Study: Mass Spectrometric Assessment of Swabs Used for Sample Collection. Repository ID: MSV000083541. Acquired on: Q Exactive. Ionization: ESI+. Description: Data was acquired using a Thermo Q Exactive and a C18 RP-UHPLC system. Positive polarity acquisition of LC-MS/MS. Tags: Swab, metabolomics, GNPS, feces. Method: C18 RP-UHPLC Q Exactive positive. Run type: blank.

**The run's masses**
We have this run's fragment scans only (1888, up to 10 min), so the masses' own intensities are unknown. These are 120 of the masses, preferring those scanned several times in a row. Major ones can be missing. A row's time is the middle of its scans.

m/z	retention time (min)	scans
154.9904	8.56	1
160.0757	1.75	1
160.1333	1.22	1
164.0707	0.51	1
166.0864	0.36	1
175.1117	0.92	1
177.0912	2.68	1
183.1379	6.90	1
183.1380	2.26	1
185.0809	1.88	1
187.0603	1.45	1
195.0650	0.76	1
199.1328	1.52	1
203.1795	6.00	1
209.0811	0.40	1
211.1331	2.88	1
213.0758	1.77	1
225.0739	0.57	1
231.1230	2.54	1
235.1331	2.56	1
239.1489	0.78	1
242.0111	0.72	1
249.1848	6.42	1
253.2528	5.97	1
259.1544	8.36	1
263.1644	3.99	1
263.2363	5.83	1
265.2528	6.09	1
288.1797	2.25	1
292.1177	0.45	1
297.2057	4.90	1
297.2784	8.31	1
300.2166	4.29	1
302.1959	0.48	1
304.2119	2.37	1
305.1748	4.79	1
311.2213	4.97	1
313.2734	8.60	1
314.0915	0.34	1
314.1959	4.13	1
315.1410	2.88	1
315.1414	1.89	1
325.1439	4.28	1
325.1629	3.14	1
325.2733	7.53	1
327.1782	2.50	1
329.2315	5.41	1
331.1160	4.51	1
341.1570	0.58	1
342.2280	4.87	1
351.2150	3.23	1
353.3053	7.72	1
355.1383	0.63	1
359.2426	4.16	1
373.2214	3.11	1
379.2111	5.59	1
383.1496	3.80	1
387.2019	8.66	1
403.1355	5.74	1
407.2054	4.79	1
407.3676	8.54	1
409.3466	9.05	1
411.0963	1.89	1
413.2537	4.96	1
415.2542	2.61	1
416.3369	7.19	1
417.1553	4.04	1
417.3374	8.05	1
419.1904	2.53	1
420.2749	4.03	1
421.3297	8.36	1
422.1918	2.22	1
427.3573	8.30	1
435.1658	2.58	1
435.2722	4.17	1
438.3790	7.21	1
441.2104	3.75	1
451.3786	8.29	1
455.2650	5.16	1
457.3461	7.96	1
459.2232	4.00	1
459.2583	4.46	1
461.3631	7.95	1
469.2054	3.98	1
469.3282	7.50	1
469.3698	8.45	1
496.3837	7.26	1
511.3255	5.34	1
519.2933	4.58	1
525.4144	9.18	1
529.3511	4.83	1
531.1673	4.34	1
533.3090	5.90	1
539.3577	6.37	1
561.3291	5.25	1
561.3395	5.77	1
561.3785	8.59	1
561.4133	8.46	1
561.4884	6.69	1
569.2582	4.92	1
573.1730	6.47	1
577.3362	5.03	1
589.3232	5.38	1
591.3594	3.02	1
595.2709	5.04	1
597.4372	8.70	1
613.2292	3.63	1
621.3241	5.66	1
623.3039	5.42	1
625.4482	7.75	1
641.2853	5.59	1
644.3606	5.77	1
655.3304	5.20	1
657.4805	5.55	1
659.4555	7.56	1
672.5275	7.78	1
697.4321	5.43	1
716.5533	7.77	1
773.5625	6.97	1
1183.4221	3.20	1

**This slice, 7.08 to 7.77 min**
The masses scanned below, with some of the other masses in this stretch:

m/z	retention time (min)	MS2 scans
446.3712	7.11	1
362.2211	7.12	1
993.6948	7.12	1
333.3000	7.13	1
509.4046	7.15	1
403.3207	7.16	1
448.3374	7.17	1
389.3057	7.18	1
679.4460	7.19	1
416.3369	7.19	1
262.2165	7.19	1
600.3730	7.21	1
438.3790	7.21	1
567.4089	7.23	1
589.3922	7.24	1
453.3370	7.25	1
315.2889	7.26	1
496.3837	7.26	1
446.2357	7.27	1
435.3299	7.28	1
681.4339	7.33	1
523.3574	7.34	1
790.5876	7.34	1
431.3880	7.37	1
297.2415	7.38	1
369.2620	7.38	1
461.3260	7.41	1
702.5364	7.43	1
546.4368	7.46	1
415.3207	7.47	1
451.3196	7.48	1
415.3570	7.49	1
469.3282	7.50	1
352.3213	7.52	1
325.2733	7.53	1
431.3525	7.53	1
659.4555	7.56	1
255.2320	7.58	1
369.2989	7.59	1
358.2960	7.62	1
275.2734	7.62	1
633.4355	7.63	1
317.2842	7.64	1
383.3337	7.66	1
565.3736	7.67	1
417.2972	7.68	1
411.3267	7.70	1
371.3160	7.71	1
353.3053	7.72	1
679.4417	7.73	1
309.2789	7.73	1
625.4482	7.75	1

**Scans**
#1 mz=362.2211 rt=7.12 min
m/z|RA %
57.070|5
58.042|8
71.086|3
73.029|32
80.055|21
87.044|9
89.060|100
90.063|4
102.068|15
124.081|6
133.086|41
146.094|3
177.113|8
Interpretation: By mass alone: 89.060 C4H9O2+, 87.044 C4H7O2+, 73.029 C3H5O2+. Commonly read as 89.060 (polyethylene glycol unit), though other structures fit.

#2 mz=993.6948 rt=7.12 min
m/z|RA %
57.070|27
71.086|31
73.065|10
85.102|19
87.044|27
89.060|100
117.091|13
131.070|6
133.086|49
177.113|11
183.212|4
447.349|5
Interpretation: Ion formula probably C49H101O19+.
Peak assignments: 57.070 C4H9+ | 71.086 C5H11+ | 73.065 C4H9O+ | 85.102 C6H13+ | 87.044 C4H7O2+ | 89.060 C4H9O2+ | 117.091 C6H13O2+ | 131.070 C6H11O3+ | 177.113 C8H17O4+ | 447.349 C28H47O4+

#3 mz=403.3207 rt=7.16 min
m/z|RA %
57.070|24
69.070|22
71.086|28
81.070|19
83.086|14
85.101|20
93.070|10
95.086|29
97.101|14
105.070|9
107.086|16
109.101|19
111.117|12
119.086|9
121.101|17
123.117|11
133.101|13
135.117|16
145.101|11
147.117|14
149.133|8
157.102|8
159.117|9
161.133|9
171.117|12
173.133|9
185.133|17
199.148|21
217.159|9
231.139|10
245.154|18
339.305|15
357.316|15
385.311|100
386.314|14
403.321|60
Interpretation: Composition C26H43O3+; not identified further.
Peak assignments: 57.070 C4H9+ | 69.070 C5H9+ | 71.086 C5H11+ | 81.070 C6H9+ | 83.086 C6H11+ | 85.101 C6H13+ | 93.070 C7H9+ | 95.086 C7H11+ | 97.101 C7H13+ | 105.070 C8H9+ | 107.086 C8H11+ | 109.101 C8H13+ | 111.117 C8H15+ | 119.086 C9H11+ | 123.117 C9H15+ | 135.117 C10H15+ | 145.101 C11H13+ | 147.117 C11H15+ | 149.133 C11H17+ | 157.102 C12H13+ | 159.117 C12H15+ | 161.133 C12H17+ | 171.117 C13H15+ | 173.133 C13H17+ | 185.133 C14H17+ | 199.148 C15H19+ | 217.159 C15H21O+ | 231.139 C15H19O2+ | 245.154 C16H21O2+ | 339.305 C25H39+ loss of CH2O2 + H2O | 357.316 C25H41O+ loss of CH2O2 | 385.311 C26H41O2+ loss of H2O | 403.321 C26H43O3+ precursor

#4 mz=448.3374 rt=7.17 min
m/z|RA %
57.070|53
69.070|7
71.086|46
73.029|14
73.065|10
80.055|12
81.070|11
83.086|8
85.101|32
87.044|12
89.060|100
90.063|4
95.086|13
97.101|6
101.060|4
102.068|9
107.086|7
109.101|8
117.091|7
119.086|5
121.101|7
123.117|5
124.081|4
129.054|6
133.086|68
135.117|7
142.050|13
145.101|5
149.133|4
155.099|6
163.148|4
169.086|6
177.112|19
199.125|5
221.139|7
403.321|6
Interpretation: Tentative formulas, best first: C22H46N3O6+, score 0.09. By mass alone: 142.050 C6H8NO3+, 135.117 C10H15+, 117.091 C6H13O2+, 109.101 C8H13+, 107.086 C8H11+, 97.101 C7H13+, 95.086 C7H11+, 89.060 C4H9O2+, 87.044 C4H7O2+, 85.101 C6H13+, 83.086 C6H11+, 81.070 C6H9+, 73.065 C4H9O+, 73.029 C3H5O2+, 71.086 C5H11+, 69.070 C5H9+, 57.070 C4H9+. Commonly read as 89.060 (polyethylene glycol unit), though other structures fit.

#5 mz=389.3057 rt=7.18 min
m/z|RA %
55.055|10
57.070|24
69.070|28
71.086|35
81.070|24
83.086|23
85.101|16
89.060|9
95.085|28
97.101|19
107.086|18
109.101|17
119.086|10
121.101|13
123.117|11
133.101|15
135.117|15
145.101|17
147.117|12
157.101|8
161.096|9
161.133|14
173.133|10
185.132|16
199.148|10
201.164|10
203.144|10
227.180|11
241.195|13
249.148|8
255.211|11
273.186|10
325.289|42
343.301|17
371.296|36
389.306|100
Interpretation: Composition C25H41O3+; not identified further.
Peak assignments: 55.055 C4H7+ | 57.070 C4H9+ | 69.070 C5H9+ | 71.086 C5H11+ | 81.070 C6H9+ | 83.086 C6H11+ | 85.101 C6H13+ | 95.085 C7H11+ | 97.101 C7H13+ | 107.086 C8H11+ | 109.101 C8H13+ | 119.086 C9H11+ | 123.117 C9H15+ | 135.117 C10H15+ | 145.101 C11H13+ | 147.117 C11H15+ | 157.101 C12H13+ | 161.096 C11H13O+ | 161.133 C12H17+ | 173.133 C13H17+ | 185.132 C14H17+ | 199.148 C15H19+ | 201.164 C15H21+ | 203.144 C14H19O+ | 227.180 C17H23+ | 241.195 C18H25+ | 249.148 C15H21O3+ | 255.211 C19H27+ | 273.186 C18H25O2+ | 325.289 C24H37+ loss of CH2O2 + H2O | 343.301 C24H39O+ loss of CH2O2 | 371.296 C25H39O2+ loss of H2O | 389.306 C25H41O3+ precursor

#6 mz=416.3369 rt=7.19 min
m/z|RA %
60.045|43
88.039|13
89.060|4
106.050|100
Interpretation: Ion C23H46NO5+, likely [M+H]+ of C23H45NO5; structure open.
Ranked candidates for C23H45NO5 [M+H]+: CCCCCCCCCCCCCCCCCCC(O)C(=O)NC(CO)C(=O)O (in silico) 19% | CCCCCCCCCCCCCCCCCC(O)CC(=O)NC(CO)C(=O)O (in silico) 5% | other 76%
Peak assignments: 60.045 C2H6NO+ | 88.039 C3H6NO2+ | 106.050 C3H8NO3+

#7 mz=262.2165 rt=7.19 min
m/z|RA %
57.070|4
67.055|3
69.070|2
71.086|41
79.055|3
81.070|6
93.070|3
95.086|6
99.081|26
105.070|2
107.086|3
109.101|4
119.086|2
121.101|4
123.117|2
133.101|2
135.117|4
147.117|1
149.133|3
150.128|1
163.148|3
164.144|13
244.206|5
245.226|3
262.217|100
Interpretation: Ion formula probably C17H28NO+.
Peak assignments: 57.070 C4H9+ | 67.055 C5H7+ | 69.070 C5H9+ | 71.086 C5H11+ | 79.055 C6H7+ | 81.070 C6H9+ | 93.070 C7H9+ | 95.086 C7H11+ | 99.081 C6H11O+ | 105.070 C8H9+ | 107.086 C8H11+ | 109.101 C8H13+ | 119.086 C9H11+ | 123.117 C9H15+ | 135.117 C10H15+ | 149.133 C11H17+ | 163.148 C12H19+ loss of C5H9NO | 164.144 C11H18N+ loss of C6H10O | 244.206 C17H26N+ loss of H2O | 262.217 C17H28NO+ precursor

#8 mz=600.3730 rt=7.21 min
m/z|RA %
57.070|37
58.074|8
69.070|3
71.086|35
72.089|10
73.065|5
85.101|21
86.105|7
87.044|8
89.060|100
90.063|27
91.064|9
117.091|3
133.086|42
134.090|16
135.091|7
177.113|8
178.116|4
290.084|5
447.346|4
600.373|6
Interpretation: Tentative formulas, best first: C31H54NO10+, score 0.31. By mass alone: 89.060 C4H9O2+, 87.044 C4H7O2+, 85.101 C6H13+, 73.065 C4H9O+, 71.086 C5H11+, 57.070 C4H9+. Commonly read as 89.060 (polyethylene glycol unit), though other structures fit.

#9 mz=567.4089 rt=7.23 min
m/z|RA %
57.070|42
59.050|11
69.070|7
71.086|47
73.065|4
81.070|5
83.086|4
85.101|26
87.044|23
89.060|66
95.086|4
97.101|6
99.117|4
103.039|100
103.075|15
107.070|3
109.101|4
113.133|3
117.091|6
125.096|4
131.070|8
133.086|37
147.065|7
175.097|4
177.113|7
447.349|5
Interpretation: Ion C29H59O10+, likely [M+H]+ of C29H58O10; structure open. Class: Carboxylic acids and derivatives.
Peak assignments: 57.070 C4H9+ | 59.050 C3H7O+ | 69.070 C5H9+ | 71.086 C5H11+ | 81.070 C6H9+ | 85.101 C6H13+ | 87.044 C4H7O2+ | 89.060 C4H9O2+ | 97.101 C7H13+ | 103.039 C4H7O3+ | 103.075 C5H11O2+ | 109.101 C8H13+ | 117.091 C6H13O2+ | 131.070 C6H11O3+ | 147.065 C6H11O4+ | 177.113 C8H17O4+ | 447.349 C28H47O4+

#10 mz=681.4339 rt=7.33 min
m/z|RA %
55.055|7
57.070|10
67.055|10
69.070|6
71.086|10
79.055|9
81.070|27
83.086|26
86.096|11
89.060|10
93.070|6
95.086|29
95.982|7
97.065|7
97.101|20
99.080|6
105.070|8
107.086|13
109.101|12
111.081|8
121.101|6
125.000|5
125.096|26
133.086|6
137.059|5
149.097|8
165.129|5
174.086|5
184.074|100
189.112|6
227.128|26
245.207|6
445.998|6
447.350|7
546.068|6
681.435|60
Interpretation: By mass alone: 149.097 C10H13O+, 111.081 C7H11O+, 109.101 C8H13+, 107.086 C8H11+, 105.070 C8H9+, 97.101 C7H13+, 95.086 C7H11+, 93.070 C7H9+, 89.060 C4H9O2+, 86.096 C5H12N+, 83.086 C6H11+, 81.070 C6H9+, 79.055 C6H7+, 71.086 C5H11+, 69.070 C5H9+, 67.055 C5H7+, 57.070 C4H9+, 55.055 C4H7+.

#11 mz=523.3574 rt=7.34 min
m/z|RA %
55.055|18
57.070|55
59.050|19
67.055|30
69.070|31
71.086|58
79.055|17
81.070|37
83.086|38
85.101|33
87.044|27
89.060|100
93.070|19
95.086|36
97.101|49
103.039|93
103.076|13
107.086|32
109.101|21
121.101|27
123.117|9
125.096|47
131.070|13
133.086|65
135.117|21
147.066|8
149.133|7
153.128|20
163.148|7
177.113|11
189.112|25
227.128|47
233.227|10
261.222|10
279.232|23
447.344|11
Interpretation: Tentative formulas, best first: C25H51N2O9+, score 0.15. By mass alone: 163.148 C12H19+, 153.128 C10H17O+, 149.133 C11H17+, 135.117 C10H15+, 123.117 C9H15+, 109.101 C8H13+, 107.086 C8H11+, 103.076 C5H11O2+, 103.039 C4H7O3+, 97.101 C7H13+, 95.086 C7H11+, 93.070 C7H9+, 89.060 C4H9O2+, 87.044 C4H7O2+, 85.101 C6H13+, 83.086 C6H11+, 81.070 C6H9+, 79.055 C6H7+, 71.086 C5H11+, 69.070 C5H9+, 67.055 C5H7+, 59.050 C3H7O+, 57.070 C4H9+, 55.055 C4H7+. Commonly read as 89.060 (polyethylene glycol unit), though other structures fit.

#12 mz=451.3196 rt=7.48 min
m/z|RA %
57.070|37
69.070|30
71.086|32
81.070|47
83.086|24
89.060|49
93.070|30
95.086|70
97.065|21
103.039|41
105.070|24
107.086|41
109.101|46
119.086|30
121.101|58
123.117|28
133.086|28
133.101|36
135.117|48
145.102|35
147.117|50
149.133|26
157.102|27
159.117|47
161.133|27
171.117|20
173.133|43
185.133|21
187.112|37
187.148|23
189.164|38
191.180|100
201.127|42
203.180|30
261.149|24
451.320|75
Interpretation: Ion formula probably C28H44NaO3+. This ion alone may not settle the call.
Peak assignments: 57.070 C4H9+ | 69.070 C5H9+ | 71.086 C5H11+ | 81.070 C6H9+ | 83.086 C6H11+ | 93.070 C7H9+ | 95.086 C7H11+ | 97.065 C6H9O+ | 103.039 C4H7O3+ | 105.070 C8H9+ | 107.086 C8H11+ | 109.101 C8H13+ | 119.086 C9H11+ | 123.117 C9H15+ | 135.117 C10H15+ | 145.102 C11H13+ | 147.117 C11H15+ | 149.133 C11H17+ | 157.102 C12H13+ | 159.117 C12H15+ | 161.133 C12H17+ | 171.117 C13H15+ | 173.133 C13H17+ | 185.133 C14H17+ | 187.112 C13H15O+ | 187.148 C14H19+ | 189.164 C14H21+ | 191.180 C14H23+ | 201.127 C14H17O+ | 203.180 C15H23+ | 261.149 C16H21O3+ | 451.320 C28H44NaO3+ precursor

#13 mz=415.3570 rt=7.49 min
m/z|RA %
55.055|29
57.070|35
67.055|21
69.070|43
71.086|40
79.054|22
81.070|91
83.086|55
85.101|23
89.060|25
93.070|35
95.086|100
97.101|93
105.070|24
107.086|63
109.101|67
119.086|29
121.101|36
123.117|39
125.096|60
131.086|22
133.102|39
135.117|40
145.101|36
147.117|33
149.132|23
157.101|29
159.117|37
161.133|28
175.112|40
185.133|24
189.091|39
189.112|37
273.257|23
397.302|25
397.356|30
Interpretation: Tentative formulas, best first: C28H47O2+, score 0.89. If C28H47O2+: assigned ions: 273.257 C20H33+, 189.091 C12H13O2+, 185.133 C14H17+, 175.112 C12H15O+, 161.133 C12H17+, 159.117 C12H15+, 157.101 C12H13+, 149.132 C11H17+, 147.117 C11H15+, 145.101 C11H13+, 135.117 C10H15+, 131.086 C10H11+, 123.117 C9H15+, 119.086 C9H11+, 109.101 C8H13+, 107.086 C8H11+, 105.070 C8H9+, 97.101 C7H13+, 95.086 C7H11+, 93.070 C7H9+, 85.101 C6H13+, 83.086 C6H11+, 81.070 C6H9+, 79.054 C6H7+, 71.086 C5H11+, 69.070 C5H9+, 67.055 C5H7+, 57.070 C4H9+, 55.055 C4H7+.

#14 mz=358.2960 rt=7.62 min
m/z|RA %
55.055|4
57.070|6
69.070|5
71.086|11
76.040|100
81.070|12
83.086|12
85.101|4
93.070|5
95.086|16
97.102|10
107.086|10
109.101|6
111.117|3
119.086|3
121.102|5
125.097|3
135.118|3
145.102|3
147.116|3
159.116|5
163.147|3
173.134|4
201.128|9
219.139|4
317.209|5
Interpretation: Ion formula probably C20H40NO4+. Class: Carboxylic acids and derivatives.
Peak assignments: 57.070 C4H9+ | 69.070 C5H9+ | 71.086 C5H11+ | 76.040 C2H6NO2+ | 81.070 C6H9+ | 83.086 C6H11+ | 85.101 C6H13+ | 93.070 C7H9+ | 95.086 C7H11+ | 97.102 C7H13+ | 107.086 C8H11+ | 109.101 C8H13+ | 159.116 C12H15+ | 173.134 C13H17+

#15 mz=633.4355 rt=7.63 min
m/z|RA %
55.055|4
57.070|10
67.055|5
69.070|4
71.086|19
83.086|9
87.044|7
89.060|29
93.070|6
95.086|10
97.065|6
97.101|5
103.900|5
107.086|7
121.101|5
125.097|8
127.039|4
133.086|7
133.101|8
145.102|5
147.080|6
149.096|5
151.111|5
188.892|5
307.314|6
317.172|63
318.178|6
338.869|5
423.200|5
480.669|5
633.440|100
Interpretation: By mass alone: 149.096 C10H13O+, 145.102 C11H13+, 127.039 C6H7O3+, 107.086 C8H11+, 97.101 C7H13+, 97.065 C6H9O+, 95.086 C7H11+, 93.070 C7H9+, 89.060 C4H9O2+, 87.044 C4H7O2+, 83.086 C6H11+, 71.086 C5H11+, 69.070 C5H9+, 67.055 C5H7+, 57.070 C4H9+, 55.055 C4H7+. Commonly read as 89.060 (polyethylene glycol unit), though other structures fit.

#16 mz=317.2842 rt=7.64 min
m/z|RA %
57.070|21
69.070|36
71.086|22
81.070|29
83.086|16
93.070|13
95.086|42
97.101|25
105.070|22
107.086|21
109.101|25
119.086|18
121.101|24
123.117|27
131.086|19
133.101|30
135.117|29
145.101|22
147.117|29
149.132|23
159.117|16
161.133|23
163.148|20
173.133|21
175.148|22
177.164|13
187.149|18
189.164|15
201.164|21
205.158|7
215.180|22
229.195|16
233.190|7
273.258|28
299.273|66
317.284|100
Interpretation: A weak lead: FA 22:3, C22H38O2, [M+H-H2O]+.
Peak assignments: 57.070 C4H9+ | 69.070 C5H9+ | 71.086 C5H11+ | 81.070 C6H9+ | 83.086 C6H11+ | 93.070 C7H9+ | 95.086 C7H11+ | 97.101 C7H13+ | 105.070 C8H9+ | 107.086 C8H11+ | 109.101 C8H13+ | 119.086 C9H11+ | 123.117 C9H15+ | 131.086 C10H11+ | 135.117 C10H15+ | 145.101 C11H13+ | 147.117 C11H15+ | 149.132 C11H17+ | 159.117 C12H15+ | 161.133 C12H17+ | 163.148 C12H19+ | 173.133 C13H17+ | 175.148 C13H19+ | 177.164 C13H21+ | 187.149 C14H19+ | 189.164 C14H21+ | 201.164 C15H21+ | 205.158 C14H21O+ | 215.180 C16H23+ | 229.195 C17H25+ loss of C5H12O | 233.190 C16H25O+ loss of C6H12 | 273.258 C20H33+ loss of C2H4O | 299.273 C22H35+ loss of H2O | 317.284 C22H37O+ precursor

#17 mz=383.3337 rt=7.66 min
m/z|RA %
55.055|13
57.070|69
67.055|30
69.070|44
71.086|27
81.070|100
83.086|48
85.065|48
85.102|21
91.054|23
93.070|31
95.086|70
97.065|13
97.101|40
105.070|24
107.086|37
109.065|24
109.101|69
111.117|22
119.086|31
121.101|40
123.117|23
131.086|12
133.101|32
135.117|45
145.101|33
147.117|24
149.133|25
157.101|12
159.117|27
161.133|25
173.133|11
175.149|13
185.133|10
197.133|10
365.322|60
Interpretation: Tentative formulas, best first: C24H47OS+, score 0.11. By mass alone: 173.133 C13H17+, 161.133 C12H17+, 159.117 C12H15+, 157.101 C12H13+, 149.133 C11H17+, 147.117 C11H15+, 145.101 C11H13+, 135.117 C10H15+, 131.086 C10H11+, 123.117 C9H15+, 119.086 C9H11+, 111.117 C8H15+, 109.101 C8H13+, 109.065 C7H9O+, 107.086 C8H11+, 105.070 C8H9+, 97.101 C7H13+, 97.065 C6H9O+, 95.086 C7H11+, 93.070 C7H9+, 91.054 C7H7+, 85.102 C6H13+, 85.065 C5H9O+, 83.086 C6H11+, 81.070 C6H9+, 71.086 C5H11+, 69.070 C5H9+, 67.055 C5H7+, 57.070 C4H9+, 55.055 C4H7+. Commonly read as 91.054 (benzyl or tropylium), though other structures fit.

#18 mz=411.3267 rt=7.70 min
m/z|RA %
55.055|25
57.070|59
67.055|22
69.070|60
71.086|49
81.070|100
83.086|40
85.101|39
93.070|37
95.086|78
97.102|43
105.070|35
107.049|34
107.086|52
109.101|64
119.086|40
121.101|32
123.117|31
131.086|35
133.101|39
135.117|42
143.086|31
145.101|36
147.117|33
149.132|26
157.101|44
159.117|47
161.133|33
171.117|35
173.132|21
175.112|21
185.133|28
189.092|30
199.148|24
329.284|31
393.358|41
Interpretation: Composition C28H43O2+; not identified further.
Ranked candidates for C28H44O3 [M+H-H2O]+: Ergosterol peroxide, CC(C)C(C)C=CC(C)C1CCC2C1(C)CCC1C23C=CC2(CC(O)CCC12C)OO3 22% | other 78%
Peak assignments: 55.055 C4H7+ | 57.070 C4H9+ | 67.055 C5H7+ | 69.070 C5H9+ | 71.086 C5H11+ | 81.070 C6H9+ | 83.086 C6H11+ | 85.101 C6H13+ | 93.070 C7H9+ | 95.086 C7H11+ | 97.102 C7H13+ | 105.070 C8H9+ | 107.049 C7H7O+ | 107.086 C8H11+ | 109.101 C8H13+ | 119.086 C9H11+ | 123.117 C9H15+ | 131.086 C10H11+ | 135.117 C10H15+ | 143.086 C11H11+ | 145.101 C11H13+ | 147.117 C11H15+ | 149.132 C11H17+ | 157.101 C12H13+ | 159.117 C12H15+ | 161.133 C12H17+ | 171.117 C13H15+ | 173.132 C13H17+ | 175.112 C12H15O+ | 185.133 C14H17+ | 189.092 C12H13O2+ | 199.148 C15H19+ | 329.284 C23H37O+ loss of C5H6O

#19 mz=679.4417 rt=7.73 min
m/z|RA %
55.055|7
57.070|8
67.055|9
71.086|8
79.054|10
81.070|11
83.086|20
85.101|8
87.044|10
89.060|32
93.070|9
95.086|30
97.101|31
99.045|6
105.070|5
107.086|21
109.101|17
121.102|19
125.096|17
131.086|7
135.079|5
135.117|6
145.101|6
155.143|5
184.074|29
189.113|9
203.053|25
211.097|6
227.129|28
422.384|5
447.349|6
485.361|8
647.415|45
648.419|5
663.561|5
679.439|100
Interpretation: Tentative formulas, best first: C38H63O10+, score 0.76. Top candidate: [M+H]+ of C38H62O10. If C38H63O10+: fragments: 647.415 C37H59O9+, 485.361 C31H49O4+, 447.349 C28H47O4+, 227.129 C12H19O4+, 211.097 C11H15O4+, 189.113 C9H17O4+, 155.143 C10H19O+, 145.101 C11H13+, 135.117 C10H15+, 131.086 C10H11+, 109.101 C8H13+, 107.086 C8H11+, 105.070 C8H9+, 99.045 C5H7O2+, 97.101 C7H13+, 95.086 C7H11+, 93.070 C7H9+, 87.044 C4H7O2+, 85.101 C6H13+, 83.086 C6H11+, 81.070 C6H9+, 79.054 C6H7+, 71.086 C5H11+, 67.055 C5H7+, 57.070 C4H9+, 55.055 C4H7+. Precursor loses CH4O to 647.415.

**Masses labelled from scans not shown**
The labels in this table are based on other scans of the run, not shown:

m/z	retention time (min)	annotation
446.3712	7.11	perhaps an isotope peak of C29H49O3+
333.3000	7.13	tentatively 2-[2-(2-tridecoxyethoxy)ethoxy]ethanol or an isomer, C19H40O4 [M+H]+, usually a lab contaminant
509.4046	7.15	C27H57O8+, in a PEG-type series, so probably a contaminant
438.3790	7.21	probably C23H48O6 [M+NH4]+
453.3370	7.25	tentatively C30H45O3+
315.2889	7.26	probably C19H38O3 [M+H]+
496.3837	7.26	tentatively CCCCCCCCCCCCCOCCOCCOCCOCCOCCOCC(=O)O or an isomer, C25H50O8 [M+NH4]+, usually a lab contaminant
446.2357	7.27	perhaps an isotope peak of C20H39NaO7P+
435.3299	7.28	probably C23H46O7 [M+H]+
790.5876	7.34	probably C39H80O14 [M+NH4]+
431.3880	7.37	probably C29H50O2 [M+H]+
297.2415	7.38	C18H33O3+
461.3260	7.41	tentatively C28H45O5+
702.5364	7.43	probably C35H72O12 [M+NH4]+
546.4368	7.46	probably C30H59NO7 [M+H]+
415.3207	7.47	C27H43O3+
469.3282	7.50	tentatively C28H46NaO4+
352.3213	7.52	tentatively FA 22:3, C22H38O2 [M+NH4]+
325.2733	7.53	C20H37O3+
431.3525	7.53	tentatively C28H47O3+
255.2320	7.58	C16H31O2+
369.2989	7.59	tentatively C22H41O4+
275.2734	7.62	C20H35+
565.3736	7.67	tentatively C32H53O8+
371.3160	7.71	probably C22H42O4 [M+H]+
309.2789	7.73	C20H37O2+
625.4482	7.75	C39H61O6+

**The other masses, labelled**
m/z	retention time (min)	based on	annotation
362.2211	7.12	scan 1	not assigned
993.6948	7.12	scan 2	tentatively C49H101O19+, in a PEG-type series, so probably a contaminant
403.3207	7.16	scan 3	C26H43O3+
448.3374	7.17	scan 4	not assigned
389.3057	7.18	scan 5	C25H41O3+
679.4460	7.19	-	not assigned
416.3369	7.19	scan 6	probably C23H45NO5 [M+H]+
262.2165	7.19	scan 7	tentatively C17H28NO+
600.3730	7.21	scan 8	not assigned
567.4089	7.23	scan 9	probably C29H58O10 [M+H]+
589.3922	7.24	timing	probably [M+Na]+ of the molecule that gives 567.4089 (C29H58O10)
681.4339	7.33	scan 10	not assigned
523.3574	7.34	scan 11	not assigned
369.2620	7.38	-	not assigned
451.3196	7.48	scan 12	tentatively C28H44NaO3+
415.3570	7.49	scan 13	not assigned
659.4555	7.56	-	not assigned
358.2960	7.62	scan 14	tentatively C20H40NO4+
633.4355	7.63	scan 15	not assigned
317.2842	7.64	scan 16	tentatively FA 22:3, C22H38O2 [M+H-H2O]+
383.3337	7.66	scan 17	not assigned
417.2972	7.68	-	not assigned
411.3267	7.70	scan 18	C28H43O2+
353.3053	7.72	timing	probably [M+H-H2O]+ of the molecule that gives 371.3160 (C22H42O4)
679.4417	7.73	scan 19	not assigned

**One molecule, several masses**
- At 7.23 min, 2 masses probably come from one molecule, C29H58O10: 567.4089 [M+H]+ and 589.3922 [M+Na]+.
- At 7.71 min, 2 masses probably come from one molecule, C22H42O4: 371.3160 [M+H]+ and 353.3053 [M+H-H2O]+.